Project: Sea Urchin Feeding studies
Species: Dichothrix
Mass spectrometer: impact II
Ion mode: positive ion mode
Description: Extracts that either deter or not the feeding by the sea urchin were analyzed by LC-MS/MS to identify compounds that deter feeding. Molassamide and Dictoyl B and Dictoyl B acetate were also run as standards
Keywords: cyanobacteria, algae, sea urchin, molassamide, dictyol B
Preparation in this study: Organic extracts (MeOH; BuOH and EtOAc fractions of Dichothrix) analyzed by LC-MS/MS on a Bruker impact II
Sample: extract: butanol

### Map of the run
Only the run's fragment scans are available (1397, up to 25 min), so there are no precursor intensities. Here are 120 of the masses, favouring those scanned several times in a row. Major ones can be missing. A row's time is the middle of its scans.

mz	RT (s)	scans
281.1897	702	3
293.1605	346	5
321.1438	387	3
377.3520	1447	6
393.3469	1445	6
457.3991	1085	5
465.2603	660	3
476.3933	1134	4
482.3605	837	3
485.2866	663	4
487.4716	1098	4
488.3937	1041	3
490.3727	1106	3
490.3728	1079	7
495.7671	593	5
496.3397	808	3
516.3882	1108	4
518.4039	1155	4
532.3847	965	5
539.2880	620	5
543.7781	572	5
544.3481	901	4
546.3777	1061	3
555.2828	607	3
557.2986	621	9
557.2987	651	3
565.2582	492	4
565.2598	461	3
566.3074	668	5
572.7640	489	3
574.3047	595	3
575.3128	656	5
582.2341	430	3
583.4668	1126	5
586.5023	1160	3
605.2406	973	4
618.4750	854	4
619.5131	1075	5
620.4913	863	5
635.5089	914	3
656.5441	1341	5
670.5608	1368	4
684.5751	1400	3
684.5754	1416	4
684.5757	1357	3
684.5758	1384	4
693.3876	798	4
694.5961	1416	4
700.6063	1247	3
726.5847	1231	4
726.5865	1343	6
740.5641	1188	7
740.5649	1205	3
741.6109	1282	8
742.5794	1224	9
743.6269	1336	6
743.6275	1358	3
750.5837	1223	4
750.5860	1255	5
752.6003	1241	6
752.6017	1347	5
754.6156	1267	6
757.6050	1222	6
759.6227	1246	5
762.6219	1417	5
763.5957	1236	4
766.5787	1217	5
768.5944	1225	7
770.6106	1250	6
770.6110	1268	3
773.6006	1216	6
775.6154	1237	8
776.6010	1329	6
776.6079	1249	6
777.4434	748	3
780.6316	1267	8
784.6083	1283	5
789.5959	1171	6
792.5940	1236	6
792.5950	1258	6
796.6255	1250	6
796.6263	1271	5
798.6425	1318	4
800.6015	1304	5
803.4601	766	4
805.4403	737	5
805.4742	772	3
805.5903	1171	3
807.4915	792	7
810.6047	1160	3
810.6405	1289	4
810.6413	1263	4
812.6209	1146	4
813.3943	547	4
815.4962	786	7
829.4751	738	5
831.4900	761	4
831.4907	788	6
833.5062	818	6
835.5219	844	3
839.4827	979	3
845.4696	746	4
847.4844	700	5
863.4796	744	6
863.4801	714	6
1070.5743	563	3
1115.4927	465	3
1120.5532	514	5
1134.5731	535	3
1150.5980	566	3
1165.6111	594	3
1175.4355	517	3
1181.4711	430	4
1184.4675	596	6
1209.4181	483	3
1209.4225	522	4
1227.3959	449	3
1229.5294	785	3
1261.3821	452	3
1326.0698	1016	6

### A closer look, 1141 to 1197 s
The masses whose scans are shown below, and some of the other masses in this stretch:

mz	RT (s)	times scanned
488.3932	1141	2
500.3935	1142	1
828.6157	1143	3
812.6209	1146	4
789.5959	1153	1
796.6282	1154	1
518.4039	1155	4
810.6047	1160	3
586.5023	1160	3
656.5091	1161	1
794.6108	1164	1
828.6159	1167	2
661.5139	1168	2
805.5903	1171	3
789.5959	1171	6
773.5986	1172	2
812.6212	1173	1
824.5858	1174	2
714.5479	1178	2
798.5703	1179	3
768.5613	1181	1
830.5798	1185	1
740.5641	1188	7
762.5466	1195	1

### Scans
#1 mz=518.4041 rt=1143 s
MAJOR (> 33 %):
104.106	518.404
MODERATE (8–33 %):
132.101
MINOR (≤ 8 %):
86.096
Tentatively LDGCC 18:0, CCCCCCCCCCCCCCCCCC(=O)OCC(O)COC(OCC[N+](C)(C)C)C(=O)[O-] or a related isomer (C28H55NO7, [M+H]+).
Assigned peaks: 518.404 precursor | 132.101 C6H14NO2+ | 104.106 C5H14NO+ | 86.096 C5H12N+

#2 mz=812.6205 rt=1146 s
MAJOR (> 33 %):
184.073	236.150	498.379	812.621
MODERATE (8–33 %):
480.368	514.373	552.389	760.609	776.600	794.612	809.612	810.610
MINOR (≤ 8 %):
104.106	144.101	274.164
Neutral losses: 2 H2O to 776.600. Fragments with one fitting formula: 104.106 C5H14NO+. No formula scored well. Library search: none.

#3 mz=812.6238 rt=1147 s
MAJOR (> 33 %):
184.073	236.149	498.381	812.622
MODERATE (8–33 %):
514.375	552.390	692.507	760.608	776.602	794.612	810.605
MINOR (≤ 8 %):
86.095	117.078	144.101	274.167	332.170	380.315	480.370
Neutral losses: H2O to 794.612, 2 H2O to 776.602. No formula scored well. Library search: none.

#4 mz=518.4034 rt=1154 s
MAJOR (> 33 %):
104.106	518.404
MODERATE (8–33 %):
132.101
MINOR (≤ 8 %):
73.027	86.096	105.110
Tentatively LDGCC 18:0, CCCCCCCCCCCCCCCCCC(=O)OCC(O)COC(OCC[N+](C)(C)C)C(=O)[O-] or a related isomer (C28H55NO7, [M+H]+).
Assigned peaks: 518.404 precursor | 132.101 C6H14NO2+ | 104.106 C5H14NO+ | 86.096 C5H12N+

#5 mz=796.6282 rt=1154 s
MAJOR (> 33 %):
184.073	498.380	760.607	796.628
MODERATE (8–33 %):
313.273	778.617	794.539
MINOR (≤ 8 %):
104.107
Neutral losses: H2O to 778.617, 2 H2O to 760.607. Fragments with one fitting formula: 104.107 C5H14NO+. No formula scored well. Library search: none.

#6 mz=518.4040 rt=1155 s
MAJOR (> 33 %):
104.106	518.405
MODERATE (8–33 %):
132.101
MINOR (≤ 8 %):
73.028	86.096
Tentatively LDGCC 18:0, CCCCCCCCCCCCCCCCCC(=O)OCC(O)COC(OCC[N+](C)(C)C)C(=O)[O-] or a related isomer (C28H55NO7, [M+H]+).
Assigned peaks: 518.405 precursor | 132.101 C6H14NO2+ | 104.106 C5H14NO+ | 86.096 C5H12N+

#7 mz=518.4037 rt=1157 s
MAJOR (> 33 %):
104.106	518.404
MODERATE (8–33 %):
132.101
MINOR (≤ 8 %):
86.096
Tentatively LDGCC 18:0, CCCCCCCCCCCCCCCCCC(=O)OCC(O)COC(OCC[N+](C)(C)C)C(=O)[O-] or a related isomer (C28H55NO7, [M+H]+).
Assigned peaks: 518.404 precursor | 132.101 C6H14NO2+ | 104.106 C5H14NO+

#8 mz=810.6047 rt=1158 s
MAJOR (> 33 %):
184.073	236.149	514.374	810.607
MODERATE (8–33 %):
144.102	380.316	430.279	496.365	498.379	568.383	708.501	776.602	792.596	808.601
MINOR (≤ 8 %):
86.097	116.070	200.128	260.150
Neutral losses: H2O to 792.596. Fragments with one fitting formula: 144.102 C7H14NO2+, 116.070 C5H10NO2+, 86.097 C5H12N+. No formula scored well. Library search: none.

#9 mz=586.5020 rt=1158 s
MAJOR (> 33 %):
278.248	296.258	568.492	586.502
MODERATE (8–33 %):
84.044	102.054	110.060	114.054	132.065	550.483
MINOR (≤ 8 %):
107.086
Tentatively the lipid Cer 34:1;O5 (C34H67NO6, [M+H]+).
Assigned peaks: 586.502 precursor | 568.492 C34H66NO5+ (loss of H2O) | 550.483 C34H64NO4+ (loss of 2 H2O) | 296.258 C18H34NO2+ | 278.248 C18H32NO+ | 132.065 C5H10NO3+ | 114.054 C5H8NO2+ | 110.060 C6H8NO+ | 107.086 C8H11+ | 102.054 C4H8NO2+ | 84.044 C4H6NO+

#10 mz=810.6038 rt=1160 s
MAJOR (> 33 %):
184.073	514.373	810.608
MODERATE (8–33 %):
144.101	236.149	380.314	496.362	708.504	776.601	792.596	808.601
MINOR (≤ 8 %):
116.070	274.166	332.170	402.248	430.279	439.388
Lipid: PC 38:4 (C46H84NO8P, [M+H]+).
Assigned peaks: 708.504 C41H73O7P+• | 380.314 C23H42NO3+ | 274.166 C13H24NO5+ | 236.149 C10H22NO5+ | 184.073 C5H15NO4P+ | 144.101 C7H14NO2+ | 116.070 C5H10NO2+

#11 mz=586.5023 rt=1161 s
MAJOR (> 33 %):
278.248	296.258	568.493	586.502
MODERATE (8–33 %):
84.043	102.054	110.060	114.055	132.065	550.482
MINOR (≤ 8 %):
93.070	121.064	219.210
Tentatively the lipid Cer 34:1;O5 (C34H67NO6, [M+H]+).
Assigned peaks: 586.502 precursor | 568.493 C34H66NO5+ (loss of H2O) | 550.482 C34H64NO4+ (loss of 2 H2O) | 296.258 C18H34NO2+ | 278.248 C18H32NO+ | 132.065 C5H10NO3+ | 121.064 C8H9O+ | 114.055 C5H8NO2+ | 110.060 C6H8NO+ | 102.054 C4H8NO2+ | 93.070 C7H9+ | 84.043 C4H6NO+

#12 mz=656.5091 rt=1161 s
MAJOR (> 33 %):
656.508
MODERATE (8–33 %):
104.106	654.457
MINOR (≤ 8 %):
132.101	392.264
Ion formula probably C37H70NO8+.
Assigned peaks: 656.508 precursor | 392.264 C19H38NO7+ | 132.101 C6H14NO2+ | 104.106 C5H14NO+

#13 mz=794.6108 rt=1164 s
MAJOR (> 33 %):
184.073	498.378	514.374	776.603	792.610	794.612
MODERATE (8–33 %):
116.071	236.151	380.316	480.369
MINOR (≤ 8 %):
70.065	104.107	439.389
Fragments with one fitting formula: 116.071 C5H10NO2+, 104.107 C5H14NO+. No formula scored well. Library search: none.

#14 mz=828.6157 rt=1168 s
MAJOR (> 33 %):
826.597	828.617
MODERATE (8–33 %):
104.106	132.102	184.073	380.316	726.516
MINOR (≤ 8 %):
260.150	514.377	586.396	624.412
Fragments with one fitting formula: 132.102 C6H14NO2+, 104.106 C5H14NO+. Commonly read as 104.106 (choline), though other structures fit. No formula scored well. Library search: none.

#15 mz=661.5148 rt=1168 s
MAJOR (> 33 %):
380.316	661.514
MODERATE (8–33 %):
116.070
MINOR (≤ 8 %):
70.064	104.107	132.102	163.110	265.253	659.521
Fragments with one fitting formula: 116.070 C5H10NO2+, 104.107 C5H14NO+, 70.064 C4H8N+. Tentative formulas, best first: C39H69N2O6+ 0.32. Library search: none.

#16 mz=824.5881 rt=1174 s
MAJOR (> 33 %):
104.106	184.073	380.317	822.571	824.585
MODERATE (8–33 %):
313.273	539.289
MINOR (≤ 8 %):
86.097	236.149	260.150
Fragments with one fitting formula: 104.106 C5H14NO+, 86.097 C5H12N+. Commonly read as 104.106 (choline), though other structures fit. No formula scored well. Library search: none.

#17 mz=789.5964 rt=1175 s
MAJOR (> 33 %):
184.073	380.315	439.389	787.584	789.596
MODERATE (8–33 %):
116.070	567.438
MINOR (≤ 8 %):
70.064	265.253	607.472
Fragments with one fitting formula: 116.070 C5H10NO2+, 70.064 C4H8N+. No formula scored well. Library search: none.

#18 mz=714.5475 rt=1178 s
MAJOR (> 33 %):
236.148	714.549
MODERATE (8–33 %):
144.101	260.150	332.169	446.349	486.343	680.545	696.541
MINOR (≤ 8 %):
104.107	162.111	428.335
Tentative formulas, best first: C40H76NO9+ 0.66. The first would be C40H75NO9 as [M+H]+. If C40H76NO9+: fragment formulas: 696.541 C40H74NO8+, 486.343 C26H48NO7+, 446.349 C24H48NO6+, 428.335 C24H46NO5+, 332.169 C15H26NO7+, 260.150 C12H22NO5+, 236.148 C10H22NO5+, 162.111 C7H16NO3+, 144.101 C7H14NO2+, 104.107 C5H14NO+. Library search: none.

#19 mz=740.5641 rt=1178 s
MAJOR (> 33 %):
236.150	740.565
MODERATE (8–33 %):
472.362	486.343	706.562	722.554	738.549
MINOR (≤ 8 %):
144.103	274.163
Neutral losses: H2O to 722.554. Tentative formulas, best first: C42H78NO9+ 0.87. The first would be C42H77NO9 as [M+H]+. If C42H78NO9+: assigned ions: 722.554 C42H76NO8+, 486.343 C26H48NO7+, 472.362 C26H50NO6+, 274.163 C13H24NO5+, 236.150 C10H22NO5+. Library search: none.

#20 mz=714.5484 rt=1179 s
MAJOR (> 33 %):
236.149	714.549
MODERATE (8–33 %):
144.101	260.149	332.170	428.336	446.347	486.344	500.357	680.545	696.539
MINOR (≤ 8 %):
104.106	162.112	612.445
Neutral losses: H2O to 696.539. Tentative formulas, best first: C40H76NO9+ 0.89. The first would be C40H75NO9 as [M+H]+. If C40H76NO9+: fragment formulas: 696.539 C40H74NO8+, 612.445 C34H62NO8+, 500.357 C27H50NO7+, 486.344 C26H48NO7+, 446.347 C24H48NO6+, 428.336 C24H46NO5+, 332.170 C15H26NO7+, 260.149 C12H22NO5+, 236.149 C10H22NO5+, 162.112 C7H16NO3+, 144.101 C7H14NO2+, 104.106 C5H14NO+. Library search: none.

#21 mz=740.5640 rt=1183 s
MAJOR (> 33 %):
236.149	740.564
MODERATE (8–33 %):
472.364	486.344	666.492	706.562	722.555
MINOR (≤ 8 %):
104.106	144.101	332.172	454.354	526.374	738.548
Best formula C42H77NO9 as [M+H]+; not identified further.
Assigned peaks: 740.564 precursor | 722.555 C42H76NO8+ (loss of H2O) | 666.492 C38H68NO8+ (loss of C4H10O) | 526.374 C29H52NO7+ | 486.344 C26H48NO7+ | 472.364 C26H50NO6+ | 454.354 C26H48NO5+ | 236.149 C10H22NO5+ | 144.101 C7H14NO2+ | 104.106 C5H14NO+

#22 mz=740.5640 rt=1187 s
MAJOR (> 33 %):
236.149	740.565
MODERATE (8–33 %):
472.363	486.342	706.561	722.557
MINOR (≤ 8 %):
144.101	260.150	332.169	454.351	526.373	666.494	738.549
Tentative formulas, best first: C42H78NO9+ 0.89. The first would be C42H77NO9 as [M+H]+. If C42H78NO9+: peaks explained: 722.557 C42H76NO8+, 666.494 C38H68NO8+, 526.373 C29H52NO7+, 486.342 C26H48NO7+, 472.363 C26H50NO6+, 454.351 C26H48NO5+, 332.169 C15H26NO7+, 260.150 C12H22NO5+, 236.149 C10H22NO5+, 144.101 C7H14NO2+. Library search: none.

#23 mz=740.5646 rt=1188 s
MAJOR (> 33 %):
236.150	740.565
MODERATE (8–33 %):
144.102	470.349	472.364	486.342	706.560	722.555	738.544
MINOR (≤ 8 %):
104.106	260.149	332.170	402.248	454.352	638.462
Neutral losses: H2O to 722.555. Tentative formulas, best first: C42H78NO9+ 0.64; C40H79NNaO9+ 0.34. The first would be C42H77NO9 as [M+H]+. If C42H78NO9+: assigned product ions: 722.555 C42H76NO8+, 638.462 C36H64NO8+, 486.342 C26H48NO7+, 472.364 C26H50NO6+, 470.349 C26H48NO6+, 454.352 C26H48NO5+, 402.248 C20H36NO7+, 332.170 C15H26NO7+, 260.149 C12H22NO5+, 236.150 C10H22NO5+, 144.102 C7H14NO2+, 104.106 C5H14NO+. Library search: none.

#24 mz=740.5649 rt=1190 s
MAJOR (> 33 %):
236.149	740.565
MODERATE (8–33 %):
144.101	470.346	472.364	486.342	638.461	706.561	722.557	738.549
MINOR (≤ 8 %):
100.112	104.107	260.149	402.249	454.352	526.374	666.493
Formula only (level 4): C42H77NO9, [M+H]+.
Assigned peaks: 740.565 precursor | 722.557 C42H76NO8+ (loss of H2O) | 666.493 C38H68NO8+ (loss of C4H10O) | 638.461 C36H64NO8+ | 526.374 C29H52NO7+ | 486.342 C26H48NO7+ | 472.364 C26H50NO6+ | 470.346 C26H48NO6+ | 454.352 C26H48NO5+ | 402.249 C20H36NO7+ | 260.149 C12H22NO5+ | 236.149 C10H22NO5+ | 144.101 C7H14NO2+ | 104.107 C5H14NO+

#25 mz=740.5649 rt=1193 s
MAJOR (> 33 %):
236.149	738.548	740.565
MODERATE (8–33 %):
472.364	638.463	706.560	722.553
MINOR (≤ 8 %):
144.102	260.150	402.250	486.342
Level 4: C42H77NO9 | [M+H]+.
Assigned peaks: 740.565 precursor | 722.553 C42H76NO8+ (loss of H2O) | 638.463 C36H64NO8+ | 486.342 C26H48NO7+ | 472.364 C26H50NO6+ | 402.250 C20H36NO7+ | 260.150 C12H22NO5+ | 236.149 C10H22NO5+ | 144.102 C7H14NO2+

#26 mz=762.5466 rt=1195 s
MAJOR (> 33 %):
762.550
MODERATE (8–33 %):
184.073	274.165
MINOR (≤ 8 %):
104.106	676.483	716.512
Level 3: PC O-36:7 | C44H76NO7P | [M+H]+. Only the total of carbons and double bonds is known.
Assigned peaks: 762.550 precursor | 716.512 C43H73O6P+• | 676.483 C43H67NO3P+ | 184.073 C5H15NO4P+ | 104.106 C5H14NO+

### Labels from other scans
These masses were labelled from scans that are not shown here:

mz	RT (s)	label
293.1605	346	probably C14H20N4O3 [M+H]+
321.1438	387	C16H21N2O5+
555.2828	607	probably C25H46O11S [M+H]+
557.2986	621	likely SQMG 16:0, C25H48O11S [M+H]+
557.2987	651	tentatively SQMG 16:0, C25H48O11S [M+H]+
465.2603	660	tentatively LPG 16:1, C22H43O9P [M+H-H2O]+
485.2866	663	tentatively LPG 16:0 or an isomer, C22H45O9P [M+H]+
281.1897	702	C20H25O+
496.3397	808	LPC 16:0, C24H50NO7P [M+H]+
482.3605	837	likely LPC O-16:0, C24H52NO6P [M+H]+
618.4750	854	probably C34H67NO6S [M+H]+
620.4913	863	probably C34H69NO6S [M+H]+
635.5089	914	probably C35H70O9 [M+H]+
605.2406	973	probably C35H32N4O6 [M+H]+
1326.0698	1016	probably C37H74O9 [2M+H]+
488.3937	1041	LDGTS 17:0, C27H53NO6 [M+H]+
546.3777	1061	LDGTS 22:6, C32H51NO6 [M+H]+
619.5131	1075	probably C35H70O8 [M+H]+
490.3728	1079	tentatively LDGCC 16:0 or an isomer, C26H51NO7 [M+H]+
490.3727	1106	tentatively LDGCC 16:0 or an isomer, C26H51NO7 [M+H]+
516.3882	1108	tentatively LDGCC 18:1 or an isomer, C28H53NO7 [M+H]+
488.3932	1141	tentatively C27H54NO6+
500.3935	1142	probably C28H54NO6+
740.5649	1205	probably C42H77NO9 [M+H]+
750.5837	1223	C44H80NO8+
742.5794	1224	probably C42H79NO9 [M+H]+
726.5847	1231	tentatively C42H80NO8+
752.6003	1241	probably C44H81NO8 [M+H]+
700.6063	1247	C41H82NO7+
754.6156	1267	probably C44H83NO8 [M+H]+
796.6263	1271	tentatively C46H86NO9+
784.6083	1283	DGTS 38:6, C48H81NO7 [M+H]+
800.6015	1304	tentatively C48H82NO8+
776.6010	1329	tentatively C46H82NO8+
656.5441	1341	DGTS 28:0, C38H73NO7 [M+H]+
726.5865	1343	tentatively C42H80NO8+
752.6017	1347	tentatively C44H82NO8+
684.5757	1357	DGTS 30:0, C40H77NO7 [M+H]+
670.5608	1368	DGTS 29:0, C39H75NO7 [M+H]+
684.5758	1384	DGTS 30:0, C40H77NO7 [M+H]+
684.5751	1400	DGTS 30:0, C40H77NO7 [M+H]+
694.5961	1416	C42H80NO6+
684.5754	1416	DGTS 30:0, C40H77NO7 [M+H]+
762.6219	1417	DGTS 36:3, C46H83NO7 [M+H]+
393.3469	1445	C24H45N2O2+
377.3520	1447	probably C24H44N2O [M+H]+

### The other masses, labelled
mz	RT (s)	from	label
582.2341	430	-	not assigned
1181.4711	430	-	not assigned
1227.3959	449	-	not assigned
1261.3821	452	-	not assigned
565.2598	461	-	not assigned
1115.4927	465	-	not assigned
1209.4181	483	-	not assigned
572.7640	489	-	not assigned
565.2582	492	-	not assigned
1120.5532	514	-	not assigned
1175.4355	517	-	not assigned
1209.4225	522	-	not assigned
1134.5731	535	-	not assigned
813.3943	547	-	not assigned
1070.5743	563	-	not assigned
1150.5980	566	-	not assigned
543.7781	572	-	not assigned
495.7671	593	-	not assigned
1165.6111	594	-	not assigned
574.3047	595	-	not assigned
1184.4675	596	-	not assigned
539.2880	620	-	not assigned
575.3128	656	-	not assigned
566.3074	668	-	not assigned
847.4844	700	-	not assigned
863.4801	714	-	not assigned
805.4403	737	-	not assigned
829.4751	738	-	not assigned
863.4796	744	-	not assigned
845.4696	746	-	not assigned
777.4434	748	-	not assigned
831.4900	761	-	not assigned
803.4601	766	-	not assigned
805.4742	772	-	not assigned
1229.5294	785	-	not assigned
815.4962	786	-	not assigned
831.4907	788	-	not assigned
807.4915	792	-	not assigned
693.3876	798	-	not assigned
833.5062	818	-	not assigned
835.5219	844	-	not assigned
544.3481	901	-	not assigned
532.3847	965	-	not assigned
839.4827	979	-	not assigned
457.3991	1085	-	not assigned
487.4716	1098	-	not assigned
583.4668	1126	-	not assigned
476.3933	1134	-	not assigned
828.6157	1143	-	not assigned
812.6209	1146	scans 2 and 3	not assigned
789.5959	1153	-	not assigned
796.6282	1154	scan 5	not assigned
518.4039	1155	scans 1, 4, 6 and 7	tentatively LDGCC 18:0 or an isomer, C28H55NO7 [M+H]+
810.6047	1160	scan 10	PC 38:4, C46H84NO8P [M+H]+
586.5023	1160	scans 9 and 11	tentatively Cer 34:1;O5, C34H67NO6 [M+H]+
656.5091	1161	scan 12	tentatively C37H70NO8+
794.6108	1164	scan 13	not assigned
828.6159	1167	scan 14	not assigned
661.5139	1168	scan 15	not assigned
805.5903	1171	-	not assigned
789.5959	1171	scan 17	not assigned
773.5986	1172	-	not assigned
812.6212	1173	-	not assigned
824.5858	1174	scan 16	not assigned
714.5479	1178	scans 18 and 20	not assigned
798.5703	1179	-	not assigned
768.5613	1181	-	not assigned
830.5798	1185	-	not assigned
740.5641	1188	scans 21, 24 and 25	probably C42H77NO9 [M+H]+
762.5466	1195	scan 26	PC O-36:7, C44H76NO7P [M+H]+
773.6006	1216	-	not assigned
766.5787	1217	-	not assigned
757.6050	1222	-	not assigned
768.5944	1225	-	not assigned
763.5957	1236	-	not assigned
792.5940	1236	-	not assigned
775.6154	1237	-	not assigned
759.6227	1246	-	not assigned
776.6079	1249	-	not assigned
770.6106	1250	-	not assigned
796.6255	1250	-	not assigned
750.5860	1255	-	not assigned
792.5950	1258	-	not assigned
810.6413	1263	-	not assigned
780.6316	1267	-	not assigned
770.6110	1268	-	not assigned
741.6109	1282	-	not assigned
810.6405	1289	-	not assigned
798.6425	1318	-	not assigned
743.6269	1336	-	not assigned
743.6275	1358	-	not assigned